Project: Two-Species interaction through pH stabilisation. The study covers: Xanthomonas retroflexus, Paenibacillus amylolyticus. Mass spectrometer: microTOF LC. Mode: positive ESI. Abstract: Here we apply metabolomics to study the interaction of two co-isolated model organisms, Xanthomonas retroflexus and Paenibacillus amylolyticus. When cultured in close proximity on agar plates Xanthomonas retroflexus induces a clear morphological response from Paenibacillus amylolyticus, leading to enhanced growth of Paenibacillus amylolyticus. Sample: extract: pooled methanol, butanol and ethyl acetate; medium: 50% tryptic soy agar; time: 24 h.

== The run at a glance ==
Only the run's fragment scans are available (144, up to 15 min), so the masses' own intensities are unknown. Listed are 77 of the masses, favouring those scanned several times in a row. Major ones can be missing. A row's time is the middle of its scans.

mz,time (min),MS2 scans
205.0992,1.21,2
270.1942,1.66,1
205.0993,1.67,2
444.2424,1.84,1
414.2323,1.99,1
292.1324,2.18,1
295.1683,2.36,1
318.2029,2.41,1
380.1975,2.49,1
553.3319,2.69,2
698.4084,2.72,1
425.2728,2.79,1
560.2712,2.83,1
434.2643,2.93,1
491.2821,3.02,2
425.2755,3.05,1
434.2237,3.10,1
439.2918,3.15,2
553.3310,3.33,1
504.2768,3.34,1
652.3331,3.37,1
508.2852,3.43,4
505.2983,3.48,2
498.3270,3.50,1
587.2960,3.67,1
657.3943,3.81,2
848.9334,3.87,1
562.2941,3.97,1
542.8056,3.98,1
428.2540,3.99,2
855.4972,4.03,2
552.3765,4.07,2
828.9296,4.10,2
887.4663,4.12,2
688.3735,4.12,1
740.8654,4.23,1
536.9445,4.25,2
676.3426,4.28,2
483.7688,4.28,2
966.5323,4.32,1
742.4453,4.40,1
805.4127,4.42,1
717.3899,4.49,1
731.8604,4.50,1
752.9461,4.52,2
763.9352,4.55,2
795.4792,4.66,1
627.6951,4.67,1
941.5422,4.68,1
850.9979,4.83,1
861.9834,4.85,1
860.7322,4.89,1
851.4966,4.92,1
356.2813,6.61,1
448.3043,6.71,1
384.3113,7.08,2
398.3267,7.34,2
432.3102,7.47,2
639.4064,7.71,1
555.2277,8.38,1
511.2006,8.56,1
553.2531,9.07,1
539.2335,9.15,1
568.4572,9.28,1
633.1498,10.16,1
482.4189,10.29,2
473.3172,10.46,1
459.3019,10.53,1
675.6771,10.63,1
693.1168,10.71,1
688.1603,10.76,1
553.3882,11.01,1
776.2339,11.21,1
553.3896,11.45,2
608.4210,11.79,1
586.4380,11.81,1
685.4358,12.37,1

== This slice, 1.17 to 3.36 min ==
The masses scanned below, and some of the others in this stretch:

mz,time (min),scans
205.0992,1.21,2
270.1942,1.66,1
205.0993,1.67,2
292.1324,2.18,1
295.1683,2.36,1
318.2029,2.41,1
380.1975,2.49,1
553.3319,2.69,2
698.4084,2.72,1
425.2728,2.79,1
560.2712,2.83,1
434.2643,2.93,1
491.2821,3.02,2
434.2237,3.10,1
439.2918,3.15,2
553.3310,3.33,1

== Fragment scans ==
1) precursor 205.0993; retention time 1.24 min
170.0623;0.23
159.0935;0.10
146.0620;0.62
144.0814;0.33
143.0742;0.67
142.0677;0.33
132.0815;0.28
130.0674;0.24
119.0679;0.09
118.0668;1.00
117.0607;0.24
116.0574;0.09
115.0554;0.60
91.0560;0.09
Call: Ion C11H13N2O2+, likely [M+H]+ of C11H12N2O2; structure open. Class: Indoles and derivatives.
Possible structures for C11H12N2O2 [M+H]+ (probability): Tryptophan, NC(Cc1c[nH]c2ccccc12)C(=O)O, p=0.16; something else, p=0.84
Annotated peaks: m/z 170.0623 C11H8NO+ loss of H2O + NH3; m/z 159.0935 C10H11N2+ loss of CH2O2; m/z 146.0620 C9H8NO+ loss of C2H5NO; m/z 144.0814 C10H10N+ loss of CH3NO2; m/z 142.0677 C10H8N+ loss of CH5NO2; m/z 132.0815 C9H10N+ loss of C2H3NO2; m/z 130.0674 C9H8N+ loss of C2H5NO2; m/z 118.0668 C8H8N+ loss of C3H5NO2; m/z 115.0554 C9H7+ loss of C2H6N2O2; m/z 91.0560 C7H7+

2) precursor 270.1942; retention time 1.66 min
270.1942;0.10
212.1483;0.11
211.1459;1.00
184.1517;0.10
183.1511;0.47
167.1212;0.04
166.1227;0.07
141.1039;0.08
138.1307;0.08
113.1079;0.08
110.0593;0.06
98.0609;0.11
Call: Ion C12H24N5O2+, likely [M+H]+ of C12H23N5O2; structure open. A better scan would help confirm this.
Possible structures for C12H23N5O2 [M+H]+ (probability): cyclo(L-Leu-Arg), CC(C)CC1NC(=O)C(CCCNC(=N)N)NC1=O, p=0.33; CCC(C)C1NC(=O)C(CCCNC(=N)N)NC1=O (in silico), p=0.06; something else, p=0.61
Annotated peaks: m/z 270.1942 C12H24N5O2+ (precursor); m/z 211.1459 C11H19N2O2+ loss of CH5N3; m/z 183.1511 C10H19N2O+ loss of C2H5N3O; m/z 166.1227 C10H16NO+; m/z 141.1039 C7H13N2O+; m/z 113.1079 C6H13N2+; m/z 98.0609 C5H8NO+

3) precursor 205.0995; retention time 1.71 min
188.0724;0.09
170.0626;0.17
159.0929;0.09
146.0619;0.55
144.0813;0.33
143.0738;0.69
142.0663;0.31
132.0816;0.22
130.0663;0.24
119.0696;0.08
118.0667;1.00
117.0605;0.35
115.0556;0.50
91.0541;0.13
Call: Ion C11H13N2O2+, likely [M+H]+ of C11H12N2O2; structure open.
Possible structures for C11H12N2O2 [M+H]+ (probability): Tryptophan, NC(Cc1c[nH]c2ccccc12)C(=O)O, p=0.16; something else, p=0.84
Annotated peaks: m/z 188.0724 C11H10NO2+ loss of NH3; m/z 170.0626 C11H8NO+ loss of H2O + NH3; m/z 159.0929 C10H11N2+ loss of CH2O2; m/z 146.0619 C9H8NO+ loss of C2H5NO; m/z 144.0813 C10H10N+ loss of CH3NO2; m/z 142.0663 C10H8N+ loss of CH5NO2; m/z 132.0816 C9H10N+ loss of C2H3NO2; m/z 130.0663 C9H8N+ loss of C2H5NO2; m/z 118.0667 C8H8N+ loss of C3H5NO2; m/z 115.0556 C9H7+ loss of C2H6N2O2; m/z 91.0541 C7H7+

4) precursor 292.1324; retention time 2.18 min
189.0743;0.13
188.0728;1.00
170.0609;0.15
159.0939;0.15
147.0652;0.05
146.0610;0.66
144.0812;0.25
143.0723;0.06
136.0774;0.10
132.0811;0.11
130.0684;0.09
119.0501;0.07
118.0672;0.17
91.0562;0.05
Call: Tentative composition C14H18N3O4+. Class: Carboxylic acids and derivatives. A better scan would help confirm this.
Possible structures for C14H17N3O4 [M+H]+ (probability): NC(CO)C(=O)NC(Cc1c[nH]c2ccccc12)C(=O)O, p=0.15; something else, p=0.85
Annotated peaks: m/z 188.0728 C11H10NO2+; m/z 170.0609 C11H8NO+; m/z 159.0939 C10H11N2+; m/z 146.0610 C9H8NO+; m/z 144.0812 C10H10N+; m/z 143.0723 C7H11O3+; m/z 136.0774 C8H10NO+; m/z 132.0811 C9H10N+; m/z 119.0501 C8H7O+; m/z 118.0672 C8H8N+; m/z 91.0562 C7H7+

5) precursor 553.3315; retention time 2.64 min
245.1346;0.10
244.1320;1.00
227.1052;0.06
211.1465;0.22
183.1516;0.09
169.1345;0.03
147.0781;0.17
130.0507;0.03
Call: [M+H]+ of C26H44N6O7; a weak lead is CC(C)CC(N)C(=O)N1CCCC1C(=O)NC(C(=O)N1CCCC1C(=O)NC(CCC(N)=O)C(=O)O)C(C)C or something close to it.
Annotated peaks: m/z 211.1465 C11H19N2O2+; m/z 183.1516 C10H19N2O+; m/z 147.0781 C5H11N2O3+

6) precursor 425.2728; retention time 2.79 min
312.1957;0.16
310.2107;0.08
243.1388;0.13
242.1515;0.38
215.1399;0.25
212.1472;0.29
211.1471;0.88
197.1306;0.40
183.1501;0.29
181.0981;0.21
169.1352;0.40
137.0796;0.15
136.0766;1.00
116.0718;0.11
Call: Ion C21H37N4O5+, likely [M+H]+ of C21H36N4O5; structure open. A better scan would help confirm this.
Possible structures for C21H36N4O5 [M+H]+ (probability): CC(C)CC(N)C(=O)N1CCCC1C(=O)NC(C(=O)N1CCCC1C(=O)O)C(C)C (in silico), p=0.10; CCC(C)C(N)C(=O)N1CCCC1C(=O)NC(C(=O)N1CCCC1C(=O)O)C(C)C (in silico), p=0.03; something else, p=0.87
Annotated peaks: m/z 310.2107 C16H28N3O3+; m/z 242.1515 C11H20N3O3+; m/z 215.1399 C10H19N2O3+; m/z 197.1306 C10H17N2O2+; m/z 183.1501 C10H19N2O+; m/z 181.0981 C9H13N2O2+; m/z 169.1352 C9H17N2O+; m/z 136.0766 C8H10NO+; m/z 116.0718 C5H10NO2+

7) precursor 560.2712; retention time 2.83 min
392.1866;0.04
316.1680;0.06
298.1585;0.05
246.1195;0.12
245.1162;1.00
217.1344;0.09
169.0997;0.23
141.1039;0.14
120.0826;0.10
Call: [M+H]+ of C27H37N5O8; probably CC(N)C(=O)N1CCCC1C(=O)NC(Cc1ccccc1)C(=O)N1CCCC1C(=O)NC(CCC(=O)O)C(=O)O or a near isomer.
Annotated peaks: m/z 217.1344 C13H17N2O+; m/z 169.0997 C8H13N2O2+; m/z 141.1039 C7H13N2O+; m/z 120.0826 C8H10N+

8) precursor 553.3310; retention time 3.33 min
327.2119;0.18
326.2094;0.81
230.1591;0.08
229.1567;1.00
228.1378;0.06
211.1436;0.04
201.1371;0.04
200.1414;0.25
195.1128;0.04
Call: [M+H]+ of C26H44N6O7; a weak lead is CCC(C)C(NC(=O)C(N)CC(N)=O)C(=O)N1CCCC1C(=O)N1CCCC1C(=O)NC(CC(C)C)C(=O)O or something close to it.
Possible structures for C26H44N6O7 [M+H]+ (probability): CCC(C)C(NC(=O)C(N)CC(N)=O)C(=O)N1CCCC1C(=O)N1CCCC1C(=O)NC(CC(C)C)C(=O)O, p=0.08; CC(C)CC(NC(=O)C1CCCN1C(=O)C1CCCN1C(=O)C(NC(=O)C(N)CCC(N)=O)C(C)C)C(=O)O (in silico), p=0.07; CCC(C)C(NC(=O)C1CCCN1C(=O)C1CCCN1C(=O)C(NC(=O)C(N)CC(N)=O)C(C)CC)C(=O)O (in silico), p=0.04; something else, p=0.81
Annotated peaks: m/z 229.1567 C11H21N2O3+; m/z 200.1414 C9H18N3O2+

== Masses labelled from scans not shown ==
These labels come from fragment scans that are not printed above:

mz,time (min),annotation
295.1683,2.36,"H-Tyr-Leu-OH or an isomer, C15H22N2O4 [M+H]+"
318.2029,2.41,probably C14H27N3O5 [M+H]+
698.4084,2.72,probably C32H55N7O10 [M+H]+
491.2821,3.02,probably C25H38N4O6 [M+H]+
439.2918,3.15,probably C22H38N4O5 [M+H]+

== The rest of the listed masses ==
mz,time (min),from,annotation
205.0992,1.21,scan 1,probably C11H12N2O2 [M+H]+
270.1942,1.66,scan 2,probably C12H23N5O2 [M+H]+
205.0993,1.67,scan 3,probably C11H12N2O2 [M+H]+
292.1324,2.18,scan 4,tentatively C14H18N3O4+
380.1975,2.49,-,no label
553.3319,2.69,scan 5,"tentatively CC(C)CC(N)C(=O)N1CCCC1C(=O)NC(C(=O)N1CCCC1C(=O)NC(CCC(N)=O)C(=O)O)C(C)C or an isomer, C26H44N6O7 [M+H]+"
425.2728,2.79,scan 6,probably C21H36N4O5 [M+H]+
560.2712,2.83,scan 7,"likely CC(N)C(=O)N1CCCC1C(=O)NC(Cc1ccccc1)C(=O)N1CCCC1C(=O)NC(CCC(=O)O)C(=O)O or an isomer, C27H37N5O8 [M+H]+"
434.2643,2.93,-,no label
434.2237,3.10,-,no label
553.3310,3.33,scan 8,"tentatively CCC(C)C(NC(=O)C(N)CC(N)=O)C(=O)N1CCCC1C(=O)N1CCCC1C(=O)NC(CC(C)C)C(=O)O or an isomer, C26H44N6O7 [M+H]+"